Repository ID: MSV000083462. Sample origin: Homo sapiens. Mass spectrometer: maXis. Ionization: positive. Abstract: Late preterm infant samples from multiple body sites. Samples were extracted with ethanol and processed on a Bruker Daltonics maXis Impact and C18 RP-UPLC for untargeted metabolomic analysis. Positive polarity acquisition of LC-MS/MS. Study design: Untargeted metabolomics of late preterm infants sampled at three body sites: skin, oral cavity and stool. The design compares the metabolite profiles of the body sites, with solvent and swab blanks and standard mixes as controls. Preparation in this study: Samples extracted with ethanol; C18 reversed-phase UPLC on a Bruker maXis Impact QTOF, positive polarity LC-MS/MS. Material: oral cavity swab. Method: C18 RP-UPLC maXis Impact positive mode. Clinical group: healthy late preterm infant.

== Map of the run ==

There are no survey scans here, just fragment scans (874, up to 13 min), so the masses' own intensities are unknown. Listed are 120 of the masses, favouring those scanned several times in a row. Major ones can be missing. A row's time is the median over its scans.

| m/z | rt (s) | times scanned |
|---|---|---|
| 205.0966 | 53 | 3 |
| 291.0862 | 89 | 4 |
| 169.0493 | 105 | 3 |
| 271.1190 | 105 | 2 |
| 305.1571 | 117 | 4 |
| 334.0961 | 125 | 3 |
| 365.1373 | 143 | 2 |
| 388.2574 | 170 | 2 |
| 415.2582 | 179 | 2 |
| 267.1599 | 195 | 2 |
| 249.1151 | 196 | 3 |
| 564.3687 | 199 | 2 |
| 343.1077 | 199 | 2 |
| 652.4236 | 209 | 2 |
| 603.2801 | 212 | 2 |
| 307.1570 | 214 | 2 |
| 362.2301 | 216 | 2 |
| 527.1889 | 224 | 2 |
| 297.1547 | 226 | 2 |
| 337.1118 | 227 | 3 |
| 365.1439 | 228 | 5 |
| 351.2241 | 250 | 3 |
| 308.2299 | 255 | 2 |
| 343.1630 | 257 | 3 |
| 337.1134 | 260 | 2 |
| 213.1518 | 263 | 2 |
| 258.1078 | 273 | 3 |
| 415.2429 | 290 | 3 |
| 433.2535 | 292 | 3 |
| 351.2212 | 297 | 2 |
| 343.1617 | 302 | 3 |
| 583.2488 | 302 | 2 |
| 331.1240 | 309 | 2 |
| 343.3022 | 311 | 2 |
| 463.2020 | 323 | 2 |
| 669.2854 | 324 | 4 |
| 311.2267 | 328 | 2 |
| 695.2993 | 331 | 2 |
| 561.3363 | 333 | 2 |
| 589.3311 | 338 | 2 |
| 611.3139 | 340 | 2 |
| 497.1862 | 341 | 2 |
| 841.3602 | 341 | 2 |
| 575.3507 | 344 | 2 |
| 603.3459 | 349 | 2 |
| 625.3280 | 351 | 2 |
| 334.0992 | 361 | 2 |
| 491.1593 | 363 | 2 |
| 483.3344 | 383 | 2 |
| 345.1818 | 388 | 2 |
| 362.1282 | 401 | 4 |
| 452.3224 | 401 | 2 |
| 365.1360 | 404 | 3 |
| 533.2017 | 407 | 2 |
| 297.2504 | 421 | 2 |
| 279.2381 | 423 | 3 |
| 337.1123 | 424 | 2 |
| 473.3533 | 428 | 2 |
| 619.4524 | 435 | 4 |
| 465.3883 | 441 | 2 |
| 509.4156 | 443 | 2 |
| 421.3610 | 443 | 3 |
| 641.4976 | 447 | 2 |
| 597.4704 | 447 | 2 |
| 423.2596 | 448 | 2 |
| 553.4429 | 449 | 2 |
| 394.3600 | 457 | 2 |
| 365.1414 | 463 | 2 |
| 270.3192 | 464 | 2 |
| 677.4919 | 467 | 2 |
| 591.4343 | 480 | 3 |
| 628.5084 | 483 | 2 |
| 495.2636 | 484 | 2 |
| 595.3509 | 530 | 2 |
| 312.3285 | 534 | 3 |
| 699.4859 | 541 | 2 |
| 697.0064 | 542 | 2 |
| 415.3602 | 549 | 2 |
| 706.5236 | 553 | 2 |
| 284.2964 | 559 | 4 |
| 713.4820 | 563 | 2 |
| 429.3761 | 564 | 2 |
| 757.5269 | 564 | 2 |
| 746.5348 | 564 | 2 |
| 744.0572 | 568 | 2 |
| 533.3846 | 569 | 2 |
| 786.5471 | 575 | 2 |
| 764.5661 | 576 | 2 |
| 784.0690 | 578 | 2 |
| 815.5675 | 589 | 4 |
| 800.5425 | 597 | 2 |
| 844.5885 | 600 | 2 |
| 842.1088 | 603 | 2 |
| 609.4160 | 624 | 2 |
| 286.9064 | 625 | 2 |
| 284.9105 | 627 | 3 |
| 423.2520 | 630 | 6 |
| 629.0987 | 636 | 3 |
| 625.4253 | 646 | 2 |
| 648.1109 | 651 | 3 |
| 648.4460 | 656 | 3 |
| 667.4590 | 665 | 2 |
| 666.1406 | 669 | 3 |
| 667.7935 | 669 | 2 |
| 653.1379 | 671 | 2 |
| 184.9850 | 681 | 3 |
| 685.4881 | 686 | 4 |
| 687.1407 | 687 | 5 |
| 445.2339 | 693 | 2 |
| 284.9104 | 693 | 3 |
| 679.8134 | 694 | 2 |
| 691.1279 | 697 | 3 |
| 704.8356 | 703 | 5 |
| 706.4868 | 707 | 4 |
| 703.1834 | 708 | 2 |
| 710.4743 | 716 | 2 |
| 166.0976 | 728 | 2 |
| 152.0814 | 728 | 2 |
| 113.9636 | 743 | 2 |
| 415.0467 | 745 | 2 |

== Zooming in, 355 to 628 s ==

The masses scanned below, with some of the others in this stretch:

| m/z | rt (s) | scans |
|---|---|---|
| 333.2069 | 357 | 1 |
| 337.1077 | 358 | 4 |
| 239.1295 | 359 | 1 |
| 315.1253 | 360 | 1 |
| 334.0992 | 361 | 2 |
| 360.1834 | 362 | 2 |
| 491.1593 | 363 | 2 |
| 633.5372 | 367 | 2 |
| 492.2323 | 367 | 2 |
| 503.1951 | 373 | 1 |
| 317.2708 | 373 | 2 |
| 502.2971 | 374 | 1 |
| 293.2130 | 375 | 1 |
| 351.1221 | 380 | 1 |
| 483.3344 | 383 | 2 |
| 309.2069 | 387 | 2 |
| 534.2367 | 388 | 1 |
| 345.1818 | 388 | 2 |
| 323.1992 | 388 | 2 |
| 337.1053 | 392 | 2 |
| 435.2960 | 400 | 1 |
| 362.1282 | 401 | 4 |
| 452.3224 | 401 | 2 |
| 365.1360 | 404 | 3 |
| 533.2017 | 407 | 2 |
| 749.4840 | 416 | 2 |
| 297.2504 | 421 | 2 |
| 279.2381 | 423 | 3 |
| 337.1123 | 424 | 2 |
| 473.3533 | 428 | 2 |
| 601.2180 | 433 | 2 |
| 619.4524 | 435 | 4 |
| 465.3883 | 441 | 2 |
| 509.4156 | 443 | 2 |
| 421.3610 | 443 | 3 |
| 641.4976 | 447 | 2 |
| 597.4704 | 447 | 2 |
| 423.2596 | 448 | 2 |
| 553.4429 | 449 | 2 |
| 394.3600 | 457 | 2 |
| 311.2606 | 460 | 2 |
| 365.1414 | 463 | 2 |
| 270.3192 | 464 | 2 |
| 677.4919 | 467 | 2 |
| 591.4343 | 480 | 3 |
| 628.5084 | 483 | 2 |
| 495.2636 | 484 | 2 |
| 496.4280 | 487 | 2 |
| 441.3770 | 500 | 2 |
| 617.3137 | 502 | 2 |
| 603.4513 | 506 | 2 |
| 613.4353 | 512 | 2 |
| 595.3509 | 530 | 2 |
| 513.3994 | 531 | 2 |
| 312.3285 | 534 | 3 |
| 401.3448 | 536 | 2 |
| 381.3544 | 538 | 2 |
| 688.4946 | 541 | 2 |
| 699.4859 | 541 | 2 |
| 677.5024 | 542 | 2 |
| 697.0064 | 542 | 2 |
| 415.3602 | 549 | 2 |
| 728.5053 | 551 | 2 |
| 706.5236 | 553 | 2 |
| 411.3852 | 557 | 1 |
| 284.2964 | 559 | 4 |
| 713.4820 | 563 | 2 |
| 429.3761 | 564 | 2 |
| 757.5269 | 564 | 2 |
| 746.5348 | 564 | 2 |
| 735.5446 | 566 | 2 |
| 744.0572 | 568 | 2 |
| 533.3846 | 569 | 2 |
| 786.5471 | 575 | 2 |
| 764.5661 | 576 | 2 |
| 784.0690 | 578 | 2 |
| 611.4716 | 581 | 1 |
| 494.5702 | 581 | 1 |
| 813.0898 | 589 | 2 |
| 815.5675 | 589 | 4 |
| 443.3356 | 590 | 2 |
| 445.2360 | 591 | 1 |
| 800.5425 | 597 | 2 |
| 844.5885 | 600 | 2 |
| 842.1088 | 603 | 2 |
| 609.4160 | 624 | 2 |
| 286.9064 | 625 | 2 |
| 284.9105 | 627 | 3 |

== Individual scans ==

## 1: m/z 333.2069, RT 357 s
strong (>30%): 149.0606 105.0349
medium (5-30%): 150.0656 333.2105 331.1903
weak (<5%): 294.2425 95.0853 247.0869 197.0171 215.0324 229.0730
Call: Best ion formula, uncertain: C18H30NaO4+. Another ion of the same compound would help confirm this.
Peaks:
- 105.0349: C7H5O+
- 149.0606: C9H9O2+

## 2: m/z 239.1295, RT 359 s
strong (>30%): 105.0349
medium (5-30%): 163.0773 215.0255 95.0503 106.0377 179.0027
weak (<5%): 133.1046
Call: Ion C13H19O4+, likely [M+H]+ of C13H18O4; structure open. A better scan would help confirm this.
Peaks:
- 95.0503: C6H7O+
- 105.0349: C7H5O+
- 163.0773: C10H11O2+ loss of C3H8O2
Chance of each structure for C13H18O4 [M+H]+:
- 0.10 1-(2-hydroxypropoxy)propan-2-yl benzoate, CC(O)COCC(C)OC(=O)c1ccccc1
- 0.08 3-(3-hydroxypropoxy)propyl benzoate, O=C(OCCCOCCCO)c1ccccc1
- 0.06 2-(2-hydroxypropoxy)propyl benzoate, CC(O)COC(C)COC(=O)c1ccccc1
- 0.04 1-(1-hydroxypropan-2-yloxy)propan-2-yl benzoate, CC(CO)OCC(C)OC(=O)c1ccccc1
- 0.03 2-(1-hydroxypropan-2-yloxy)propyl benzoate, CC(CO)OC(C)COC(=O)c1ccccc1
- 0.69 other

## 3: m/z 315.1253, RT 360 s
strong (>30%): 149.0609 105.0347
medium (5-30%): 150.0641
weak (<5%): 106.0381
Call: [M+H]+ of C18H18O5; probably Diethylene glycol dibenzoate, O=C(OCCOCCOC(=O)c1ccccc1)c1ccccc1 or a near isomer.
Peaks:
- 105.0347: C7H5O+
- 149.0609: C9H9O2+
Chance of each structure for C18H18O5 [M+H]+:
- 0.45 Diethylene glycol dibenzoate, O=C(OCCOCCOC(=O)c1ccccc1)c1ccccc1
- 0.55 other

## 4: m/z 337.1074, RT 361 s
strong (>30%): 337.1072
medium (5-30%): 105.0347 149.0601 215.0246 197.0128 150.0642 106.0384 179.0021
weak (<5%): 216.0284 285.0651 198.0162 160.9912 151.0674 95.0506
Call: [M+Na]+ of C18H18O5, probably Diethylene glycol dibenzoate, O=C(OCCOCCOC(=O)c1ccccc1)c1ccccc1.
Peaks:
- 95.0506: C6H7O+
- 105.0347: C7H5O+ benzoyl
- 149.0601: C9H9O2+ (*CCOC(=O)c1ccccc1)
- 337.1072: C18H18NaO5+ precursor
Chance of each structure for C18H18O5 [M+Na]+:
- 0.88 Diethylene glycol dibenzoate, O=C(OCCOCCOC(=O)c1ccccc1)c1ccccc1
- 0.12 other

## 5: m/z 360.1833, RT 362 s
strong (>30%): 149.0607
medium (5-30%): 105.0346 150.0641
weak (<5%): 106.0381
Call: Best ion formula, uncertain: C20H26NO5+.
Peaks:
- 105.0346: C7H5O+
- 149.0607: C9H9O2+

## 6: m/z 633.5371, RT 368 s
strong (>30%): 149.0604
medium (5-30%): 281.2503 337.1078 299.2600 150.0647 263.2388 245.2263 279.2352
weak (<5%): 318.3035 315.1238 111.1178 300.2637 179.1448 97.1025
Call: Best ion formula, uncertain: C36H73O8+. A better scan would help confirm this.
Peaks:
- 149.0604: C9H9O2+
- 245.2263: C18H29+
- 263.2388: C18H31O+
- 279.2352: C18H31O2+
- 281.2503: C18H33O2+
- 299.2600: C18H35O3+

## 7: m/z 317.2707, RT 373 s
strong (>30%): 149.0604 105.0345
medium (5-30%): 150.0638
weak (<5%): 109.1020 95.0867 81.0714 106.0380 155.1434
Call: Ion C18H37O4+, likely [M+H]+ of C18H36O4; structure open.

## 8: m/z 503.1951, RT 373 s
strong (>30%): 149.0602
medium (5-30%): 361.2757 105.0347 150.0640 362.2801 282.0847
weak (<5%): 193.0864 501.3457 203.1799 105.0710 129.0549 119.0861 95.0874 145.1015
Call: Best ion formula, uncertain: C26H31O10+. A better scan would help confirm this.
Peaks:
- 105.0347: C7H5O+
- 149.0602: C9H9O2+
- 193.0864: C11H13O3+
Chance of each structure for C26H30O10 [M+H]+:
- 0.10 O=C(CCC(=O)OCCOCCOC(=O)c1ccccc1)OCCOCCOC(=O)c1ccccc1 (in silico)
- 0.90 other

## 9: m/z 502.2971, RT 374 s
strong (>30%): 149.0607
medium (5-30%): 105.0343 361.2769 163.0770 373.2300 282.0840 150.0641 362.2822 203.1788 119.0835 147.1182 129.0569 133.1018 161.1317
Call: Best ion formula, uncertain: C32H40NO4+.
Peaks:
- 105.0343: C7H5O+
- 133.1018: C10H13+
- 147.1182: C11H15+
- 149.0607: C9H9O2+
- 161.1317: C12H17+
- 163.0770: C10H11O2+
- 203.1788: C15H23+

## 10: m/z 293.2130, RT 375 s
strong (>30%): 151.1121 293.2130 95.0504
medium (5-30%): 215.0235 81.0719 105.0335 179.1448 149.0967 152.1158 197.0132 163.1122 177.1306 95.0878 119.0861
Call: Best ion formula, uncertain: C18H29O3+. A better scan would help confirm this.
Peaks:
- 81.0719: C6H9+
- 95.0504: C6H7O+
- 105.0335: C7H5O+
- 119.0861: C9H11+
- 149.0967: C10H13O+
- 151.1121: C10H15O+
- 163.1122: C11H15O+
- 179.1448: C12H19O+
- 293.2130: C18H29O3+ precursor
Chance of each structure for C18H28O3 [M+H]+:
- 0.05 FA 18:4+1O, CCC=CCC1C(=O)C=CC1CCCCCCCC(=O)O
- 0.04 8-[5-[(E)-hex-1-enyl]furan-2-yl]octanoic acid, CCCCC=Cc1ccc(CCCCCCCC(=O)O)o1
- 0.91 other

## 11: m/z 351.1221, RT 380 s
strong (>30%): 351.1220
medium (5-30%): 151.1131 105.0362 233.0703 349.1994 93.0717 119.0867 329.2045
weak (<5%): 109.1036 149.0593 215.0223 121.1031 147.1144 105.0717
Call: Best ion formula, uncertain: C21H19O5+. A better scan would help confirm this.

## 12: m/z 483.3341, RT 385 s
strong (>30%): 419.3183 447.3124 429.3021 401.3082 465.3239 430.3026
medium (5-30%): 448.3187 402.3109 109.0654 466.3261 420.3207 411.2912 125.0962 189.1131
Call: Ion C27H47O7+, likely [M+H]+ of C27H46O7; structure open.
Peaks:
- 109.0654: C7H9O+
- 125.0962: C8H13O+
- 189.1131: C9H17O4+
- 401.3082: C26H41O3+
- 411.2912: C27H39O3+
- 419.3183: C26H43O4+ loss of CH2O2 + H2O
- 429.3021: C27H41O4+ loss of 3 H2O
- 447.3124: C27H43O5+ loss of 2 H2O
- 465.3239: C27H45O6+ loss of H2O

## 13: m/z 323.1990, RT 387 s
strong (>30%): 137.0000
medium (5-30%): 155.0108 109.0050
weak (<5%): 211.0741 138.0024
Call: Ion C15H32O5P+, likely [M+H]+ of C15H31O5P; structure open.
Peaks:
- 109.0050: C2H6O3P+
- 137.0000: C3H6O4P+
- 155.0108: C3H8O5P+
Chance of each structure for C15H31O5P [M+H]+:
- 0.49 butyl 3-dibutoxyphosphorylpropanoate, CCCCOC(=O)CCP(=O)(OCCCC)OCCCC
- 0.51 other

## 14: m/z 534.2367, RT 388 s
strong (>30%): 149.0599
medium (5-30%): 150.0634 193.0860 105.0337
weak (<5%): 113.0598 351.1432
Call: Ion C27H36NO10+, likely [M+NH4]+ of C27H32O10; structure open. A better scan would help confirm this.
Peaks:
- 105.0337: C7H5O+
- 149.0599: C9H9O2+
- 193.0860: C11H13O3+
Chance of each structure for C27H32O10 [M+NH4]+:
- 0.12 O=C(CCCC(=O)OCCOCCOC(=O)c1ccccc1)OCCOCCOC(=O)c1ccccc1 (in silico)
- 0.88 other

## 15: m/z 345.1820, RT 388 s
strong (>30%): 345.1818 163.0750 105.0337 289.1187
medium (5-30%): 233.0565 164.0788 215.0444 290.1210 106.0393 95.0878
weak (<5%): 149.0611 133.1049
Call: Elutes with scan 13, and the two masses fit one molecule, C15H31O5P, as [M+H]+ there and [M+Na]+ here. That would make the ion C15H31NaO5P+.
Peaks:
- 105.0337: C7H5O+
- 149.0611: C9H9O2+
- 215.0444: C7H13NaO4P+
- 233.0565: C7H15NaO5P+
- 289.1187: C11H23NaO5P+ loss of C4H8
- 345.1818: C15H31NaO5P+ precursor
Chance of each structure for C15H31O5P [M+Na]+:
- 0.29 butyl 3-dibutoxyphosphorylpropanoate, CCCCOC(=O)CCP(=O)(OCCCC)OCCCC
- 0.04 butyl 2-dibutoxyphosphorylpropanoate, CCCCOC(=O)C(C)P(=O)(OCCCC)OCCCC
- 0.67 other

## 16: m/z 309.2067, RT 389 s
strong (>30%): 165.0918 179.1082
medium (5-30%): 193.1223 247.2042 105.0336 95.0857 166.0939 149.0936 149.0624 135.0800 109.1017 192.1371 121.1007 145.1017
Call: Ion C18H29O4+, likely [M+H]+ of C18H28O4; structure open.
Peaks:
- 95.0857: C7H11+
- 105.0336: C7H5O+
- 109.1017: C8H13+
- 121.1007: C9H13+
- 135.0800: C9H11O+
- 145.1017: C11H13+
- 165.0918: C10H13O2+
- 179.1082: C11H15O2+
- 193.1223: C12H17O2+
- 247.2042: C17H27O+ loss of CH2O3

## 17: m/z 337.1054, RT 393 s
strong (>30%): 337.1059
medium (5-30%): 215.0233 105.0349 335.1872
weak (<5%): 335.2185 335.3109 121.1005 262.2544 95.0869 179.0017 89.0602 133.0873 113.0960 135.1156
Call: Best ion formula, uncertain: C18H18NaO5+. A better scan would help confirm this.

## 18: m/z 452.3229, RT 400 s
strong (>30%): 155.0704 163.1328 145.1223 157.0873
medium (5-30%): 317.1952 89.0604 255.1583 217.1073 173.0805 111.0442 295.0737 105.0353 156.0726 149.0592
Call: Tentatively Bis[2-(2-butoxyethoxy)ethyl] hexandioate, CCCCOCCOCCOC(=O)CCCCC(=O)OCCOCCOCCCC (C22H42O8, [M+NH4]+).
Peaks:
- 89.0604: C4H9O2+
- 105.0353: C7H5O+
- 111.0442: C6H7O2+
- 145.1223: C8H17O2+
- 149.0592: C9H9O2+
- 155.0704: C8H11O3+
- 157.0873: C8H13O3+
- 163.1328: C8H19O3+
- 173.0805: C8H13O4+
- 217.1073: C10H17O5+
Chance of each structure for C22H42O8 [M+NH4]+:
- 0.66 Bis[2-(2-butoxyethoxy)ethyl] hexandioate, CCCCOCCOCCOC(=O)CCCCC(=O)OCCOCCOCCCC
- 0.05 bis[2-[2-(2-methylpropoxy)ethoxy]ethyl] hexanedioate, CC(C)COCCOCCOC(=O)CCCCC(=O)OCCOCCOCC(C)C
- 0.29 other

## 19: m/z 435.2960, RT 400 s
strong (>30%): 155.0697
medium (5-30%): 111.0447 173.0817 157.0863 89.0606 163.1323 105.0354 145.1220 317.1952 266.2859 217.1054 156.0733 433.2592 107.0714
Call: Elutes with scan 18, and the two masses fit one molecule, C22H42O8, as [M+NH4]+ there and [M+H]+ here. [M+H]+ of C22H42O8, probably Bis[2-(2-butoxyethoxy)ethyl] hexandioate, CCCCOCCOCCOC(=O)CCCCC(=O)OCCOCCOCCCC.
Peaks:
- 89.0606: C4H9O2+
- 105.0354: C7H5O+
- 107.0714: C4H11O3+
- 111.0447: C6H7O2+
- 145.1220: C8H17O2+ (*CCOCCOCCCC)
- 155.0697: C8H11O3+
- 157.0863: C8H13O3+
- 163.1323: C8H19O3+ (*OCCOCCOCCCC)
- 173.0817: C8H13O4+
- 217.1054: C10H17O5+
- 317.1952: C16H29O6+ (*CCOC(=O)CCCCC(=O)OCCOCCOCCCC)
Chance of each structure for C22H42O8 [M+H]+:
- 0.74 Bis[2-(2-butoxyethoxy)ethyl] hexandioate, CCCCOCCOCCOC(=O)CCCCC(=O)OCCOCCOCCCC
- 0.05 bis[2-[2-(2-methylpropoxy)ethoxy]ethyl] hexanedioate, CC(C)COCCOCCOC(=O)CCCCC(=O)OCCOCCOCC(C)C
- 0.21 other

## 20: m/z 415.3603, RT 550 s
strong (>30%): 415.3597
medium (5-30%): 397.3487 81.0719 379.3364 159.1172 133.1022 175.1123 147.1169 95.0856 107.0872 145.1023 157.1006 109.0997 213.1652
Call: Best ion formula, uncertain: C28H47O2+. Class: Steroids and steroid derivatives.
Peaks:
- 95.0856: C7H11+
- 107.0872: C8H11+
- 109.0997: C8H13+
- 133.1022: C10H13+
- 145.1023: C11H13+
- 147.1169: C11H15+
- 157.1006: C12H13+
- 159.1172: C12H15+
- 175.1123: C12H15O+
- 213.1652: C16H21+
- 379.3364: C28H43+ loss of 2 H2O
- 397.3487: C28H45O+ loss of H2O
- 415.3597: C28H47O2+ precursor

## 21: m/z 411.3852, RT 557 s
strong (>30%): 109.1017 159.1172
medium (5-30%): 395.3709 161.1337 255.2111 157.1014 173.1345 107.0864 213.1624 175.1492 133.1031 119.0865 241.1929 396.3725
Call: Ion C26H51O3+, likely [M+H]+ of C26H50O3; structure open. A better scan would help confirm this.
Peaks:
- 107.0864: C8H11+
- 109.1017: C8H13+
- 119.0865: C9H11+
- 133.1031: C10H13+
- 159.1172: C12H15+
- 161.1337: C12H17+
- 173.1345: C13H17+
- 175.1492: C13H19+

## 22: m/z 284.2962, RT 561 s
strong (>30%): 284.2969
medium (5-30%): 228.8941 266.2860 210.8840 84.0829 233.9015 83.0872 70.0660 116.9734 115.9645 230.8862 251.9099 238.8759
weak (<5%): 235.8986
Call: Ion C18H38NO+, likely [M+H]+ of C18H37NO; structure open.

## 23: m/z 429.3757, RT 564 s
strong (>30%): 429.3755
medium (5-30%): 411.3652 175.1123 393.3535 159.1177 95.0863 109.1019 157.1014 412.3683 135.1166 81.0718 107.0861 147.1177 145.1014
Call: [M+H]+ of C29H48O2; a weak lead is CCC(CCC(C)C1CCC2C3C(=O)C=C4CC(O)CCC4(C)C3CCC12C)C(C)C or something close to it.
Peaks:
- 81.0718: C6H9+
- 95.0863: C7H11+
- 107.0861: C8H11+
- 109.1019: C8H13+
- 135.1166: C10H15+
- 145.1014: C11H13+
- 147.1177: C11H15+
- 157.1014: C12H13+
- 159.1177: C12H15+
- 175.1123: C12H15O+
- 393.3535: C29H45+ loss of 2 H2O
- 411.3652: C29H47O+ loss of H2O
- 429.3755: C29H49O2+ precursor
Chance of each structure for C29H48O2 [M+H]+:
- 0.35 CCC(CCC(C)C1CCC2C3C(=O)C=C4CC(O)CCC4(C)C3CCC12C)C(C)C
- 0.07 CCC(CCC(C)C1CCC2C3C(C=O)=C4CC(O)CCC4(C)C3CCC12C)C(C)C
- 0.05 Stigmastane-3,6-dione, CCC(CCC(C)C1CCC2C3CC(=O)C4CC(=O)CCC4(C)C3CCC12C)C(C)C
- 0.53 other

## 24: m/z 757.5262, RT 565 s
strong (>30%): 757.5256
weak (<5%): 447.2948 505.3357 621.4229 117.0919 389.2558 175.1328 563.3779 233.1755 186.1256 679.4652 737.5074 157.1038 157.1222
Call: Best ion formula, uncertain: C42H75N2NaO6P+. Another ion of the same compound would help confirm this.
Peaks:
- 117.0919: C6H13O2+
- 157.1222: C9H17O2+
- 175.1328: C9H19O3+
- 186.1256: C11H17NNa+
- 757.5256: C42H75N2NaO6P+ precursor

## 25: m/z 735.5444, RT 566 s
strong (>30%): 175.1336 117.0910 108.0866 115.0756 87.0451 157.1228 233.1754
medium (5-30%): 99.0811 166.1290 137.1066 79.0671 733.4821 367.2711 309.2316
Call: Best ion formula, uncertain: C42H76N2O6P+. A better scan would help confirm this.
Peaks:
- 87.0451: C4H7O2+
- 99.0811: C6H11O+
- 115.0756: C6H11O2+
- 117.0910: C6H13O2+
- 137.1066: C8H13N2+
- 157.1228: C9H17O2+
- 175.1336: C9H19O3+

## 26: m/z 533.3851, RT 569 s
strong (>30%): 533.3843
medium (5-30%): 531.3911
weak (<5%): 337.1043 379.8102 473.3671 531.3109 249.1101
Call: Best ion formula, uncertain: C30H54NaO6+. Another ion of the same compound would help confirm this.

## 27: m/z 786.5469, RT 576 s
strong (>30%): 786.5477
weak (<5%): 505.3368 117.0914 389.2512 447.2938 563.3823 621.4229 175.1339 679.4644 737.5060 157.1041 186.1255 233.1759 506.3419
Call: Best ion formula, uncertain: C44H78NNaO7P+. Another ion of the same compound would help confirm this.
Peaks:
- 117.0914: C6H13O2+
- 175.1339: C9H19O3+
- 186.1255: C11H17NNa+
- 233.1759: C12H25O4+
- 786.5477: C44H78NNaO7P+ precursor

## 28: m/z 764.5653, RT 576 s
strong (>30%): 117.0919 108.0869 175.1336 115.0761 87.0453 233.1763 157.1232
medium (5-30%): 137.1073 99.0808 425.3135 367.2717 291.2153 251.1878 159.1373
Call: A weak lead: PC O-36:6, C44H78NO7P, [M+H]+. A better scan would help confirm this.
Peaks:
- 87.0453: C4H7O2+
- 99.0808: C6H11O+
- 115.0761: C6H11O2+
- 117.0919: C6H13O2+
- 157.1232: C9H17O2+
- 159.1373: C9H19O2+
- 175.1336: C9H19O3+
- 233.1763: C12H25O4+

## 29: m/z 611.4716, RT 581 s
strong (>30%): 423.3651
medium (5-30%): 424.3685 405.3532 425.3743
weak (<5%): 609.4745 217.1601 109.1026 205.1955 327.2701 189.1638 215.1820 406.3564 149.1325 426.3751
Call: Ion C39H63O5+, likely [M+H]+ of C39H62O5; structure open.
Peaks:
- 423.3651: C30H47O+

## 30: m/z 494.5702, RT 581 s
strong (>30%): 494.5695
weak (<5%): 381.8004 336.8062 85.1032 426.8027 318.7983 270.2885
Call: Reads as inorganic or metal-containing ion.

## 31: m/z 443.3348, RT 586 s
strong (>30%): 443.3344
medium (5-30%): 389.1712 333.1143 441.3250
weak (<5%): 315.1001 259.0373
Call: Best ion formula, uncertain: C30H44NaO+. Another ion of the same compound would help confirm this.

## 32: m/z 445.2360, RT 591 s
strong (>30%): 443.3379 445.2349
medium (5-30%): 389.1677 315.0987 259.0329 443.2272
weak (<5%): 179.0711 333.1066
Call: Best ion formula, uncertain: C20H39NaO7P+. Much of the strong signal is not assigned to this ion.

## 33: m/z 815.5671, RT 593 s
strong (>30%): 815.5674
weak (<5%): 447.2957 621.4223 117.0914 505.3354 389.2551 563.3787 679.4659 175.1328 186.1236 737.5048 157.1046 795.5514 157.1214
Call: Best ion formula, uncertain: C46H81NaO8P+. Another ion of the same compound would help confirm this.
Peaks:
- 117.0914: C6H13O2+
- 157.1214: C9H17O2+
- 175.1328: C9H19O3+
- 563.3787: C31H57NaO5P+
- 737.5048: C40H75NaO8P+ loss of C6H6

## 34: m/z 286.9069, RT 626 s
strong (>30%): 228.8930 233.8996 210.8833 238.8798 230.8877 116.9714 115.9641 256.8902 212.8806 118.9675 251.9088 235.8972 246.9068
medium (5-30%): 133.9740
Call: Reads as inorganic or metal-containing ion.

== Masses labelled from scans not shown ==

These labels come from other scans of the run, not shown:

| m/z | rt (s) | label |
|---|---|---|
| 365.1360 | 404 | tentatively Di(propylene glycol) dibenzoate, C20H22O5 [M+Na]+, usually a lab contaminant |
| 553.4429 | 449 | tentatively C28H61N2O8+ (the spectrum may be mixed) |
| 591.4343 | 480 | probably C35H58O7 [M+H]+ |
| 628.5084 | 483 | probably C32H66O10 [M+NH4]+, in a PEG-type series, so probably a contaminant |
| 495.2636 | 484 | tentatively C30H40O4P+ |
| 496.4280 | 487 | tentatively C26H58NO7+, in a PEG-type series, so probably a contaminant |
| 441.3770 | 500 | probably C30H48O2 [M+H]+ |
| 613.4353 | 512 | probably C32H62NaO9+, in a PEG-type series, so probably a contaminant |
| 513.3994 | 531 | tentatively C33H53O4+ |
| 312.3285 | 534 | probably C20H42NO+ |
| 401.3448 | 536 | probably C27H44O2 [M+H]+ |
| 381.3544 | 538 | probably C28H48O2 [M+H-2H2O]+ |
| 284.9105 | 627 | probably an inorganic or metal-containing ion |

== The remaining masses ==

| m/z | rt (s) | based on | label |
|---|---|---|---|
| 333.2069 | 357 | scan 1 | tentatively C18H30NaO4+ |
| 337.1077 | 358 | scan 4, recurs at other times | likely Diethylene glycol dibenzoate, C18H18O5 [M+Na]+, usually a lab contaminant (perhaps background, or a peak's tail) |
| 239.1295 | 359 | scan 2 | probably C13H18O4 [M+H]+ |
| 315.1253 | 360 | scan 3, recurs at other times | likely Diethylene glycol dibenzoate or an isomer, C18H18O5 [M+H]+, usually a lab contaminant (perhaps background, or a peak's tail) |
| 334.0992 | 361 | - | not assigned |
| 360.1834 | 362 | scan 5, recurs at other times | tentatively C20H26NO5+ (perhaps background, or a peak's tail) |
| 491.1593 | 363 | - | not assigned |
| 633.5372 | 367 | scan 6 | tentatively C36H73O8+ |
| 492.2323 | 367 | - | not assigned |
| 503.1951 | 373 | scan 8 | tentatively C26H31O10+ |
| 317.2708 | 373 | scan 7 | probably C18H36O4 [M+H]+ |
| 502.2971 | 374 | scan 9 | tentatively C32H40NO4+ |
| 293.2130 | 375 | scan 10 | tentatively C18H29O3+ |
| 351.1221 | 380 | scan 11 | tentatively C21H19O5+ |
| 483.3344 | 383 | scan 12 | probably C27H46O7 [M+H]+ |
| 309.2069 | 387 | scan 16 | probably C18H28O4 [M+H]+ |
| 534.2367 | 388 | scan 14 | probably C27H32O10 [M+NH4]+ |
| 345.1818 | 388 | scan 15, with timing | probably [M+Na]+ of the molecule that gives 323.1992 (C15H31O5P) |
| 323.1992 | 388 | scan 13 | probably C15H31O5P [M+H]+ |
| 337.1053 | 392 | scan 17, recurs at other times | tentatively C18H18NaO5+ (perhaps background, or a peak's tail) |
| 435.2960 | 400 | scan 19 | likely Bis[2-(2-butoxyethoxy)ethyl] hexandioate, C22H42O8 [M+H]+, usually a lab contaminant |
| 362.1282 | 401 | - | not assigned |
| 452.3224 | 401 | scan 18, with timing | probably [M+NH4]+ of the molecule that gives 435.2960 (likely Bis[2-(2-butoxyethoxy)ethyl] hexandioate), usually a lab contaminant |
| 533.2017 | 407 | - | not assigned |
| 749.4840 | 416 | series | likely a PEG-type polymer or detergent, in a series 44.026 Da apart in neutral mass |
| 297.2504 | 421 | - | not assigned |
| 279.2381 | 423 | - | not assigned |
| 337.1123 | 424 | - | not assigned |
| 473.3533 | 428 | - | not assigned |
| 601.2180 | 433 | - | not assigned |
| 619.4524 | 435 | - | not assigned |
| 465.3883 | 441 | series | likely a PEG-type polymer or detergent, in a series 44.026 Da apart in neutral mass |
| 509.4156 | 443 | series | likely a PEG-type polymer or detergent, in a series 44.026 Da apart in neutral mass |
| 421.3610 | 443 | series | likely a PEG-type polymer or detergent, in a series 44.026 Da apart in neutral mass |
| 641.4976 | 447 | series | likely a PEG-type polymer or detergent, in a series 44.026 Da apart in neutral mass |
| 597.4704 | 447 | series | likely a PEG-type polymer or detergent, in a series 44.026 Da apart in neutral mass |
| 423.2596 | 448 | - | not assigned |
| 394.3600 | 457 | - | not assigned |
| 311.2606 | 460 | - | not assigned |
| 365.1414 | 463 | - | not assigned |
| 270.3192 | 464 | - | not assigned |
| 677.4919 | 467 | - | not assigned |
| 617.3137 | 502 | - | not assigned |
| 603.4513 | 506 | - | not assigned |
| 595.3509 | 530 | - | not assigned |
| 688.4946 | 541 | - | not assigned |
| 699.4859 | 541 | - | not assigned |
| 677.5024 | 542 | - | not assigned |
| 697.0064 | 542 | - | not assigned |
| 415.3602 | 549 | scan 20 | tentatively C28H47O2+ |
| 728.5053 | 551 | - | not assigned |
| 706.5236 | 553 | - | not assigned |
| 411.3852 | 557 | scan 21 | probably C26H50O3 [M+H]+ |
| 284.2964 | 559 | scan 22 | probably C18H37NO [M+H]+ |
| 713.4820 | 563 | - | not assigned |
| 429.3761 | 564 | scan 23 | tentatively CCC(CCC(C)C1CCC2C3C(=O)C=C4CC(O)CCC4(C)C3CCC12C)C(C)C or an isomer, C29H48O2 [M+H]+ |
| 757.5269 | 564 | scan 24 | tentatively C42H75N2NaO6P+ |
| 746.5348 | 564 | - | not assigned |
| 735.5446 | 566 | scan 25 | tentatively C42H76N2O6P+ |
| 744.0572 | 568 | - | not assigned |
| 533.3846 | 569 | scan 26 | tentatively C30H54NaO6+ |
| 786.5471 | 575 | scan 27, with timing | probably [M+Na]+ of the molecule that gives 764.5661 (tentatively PC O-36:6) |
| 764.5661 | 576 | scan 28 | tentatively PC O-36:6, C44H78NO7P [M+H]+ |
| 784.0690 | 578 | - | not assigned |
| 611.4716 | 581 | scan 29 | probably C39H62O5 [M+H]+ |
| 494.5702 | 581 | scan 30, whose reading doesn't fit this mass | not assigned |
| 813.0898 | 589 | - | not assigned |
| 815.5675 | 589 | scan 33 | tentatively C46H81NaO8P+ |
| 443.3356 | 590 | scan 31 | tentatively C30H44NaO+ |
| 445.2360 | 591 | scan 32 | tentatively C20H39NaO7P+ (the spectrum may be mixed) |
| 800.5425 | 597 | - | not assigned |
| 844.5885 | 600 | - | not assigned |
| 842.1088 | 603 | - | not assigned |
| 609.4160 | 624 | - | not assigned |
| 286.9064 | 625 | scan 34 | probably an inorganic or metal-containing ion |

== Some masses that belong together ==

- At 388 s, 2 masses probably come from one molecule, C15H31O5P: 323.1992 [M+H]+ and 345.1818 [M+Na]+.
- At 400 s, 2 masses probably come from one molecule, likely Bis[2-(2-butoxyethoxy)ethyl] hexandioate (C22H42O8), usually a lab contaminant: 435.2960 [M+H]+ and 452.3224 [M+NH4]+.
- At 576 s, 2 masses probably come from one molecule, tentatively PC O-36:6 (C44H78NO7P): 764.5661 [M+H]+ and 786.5471 [M+Na]+.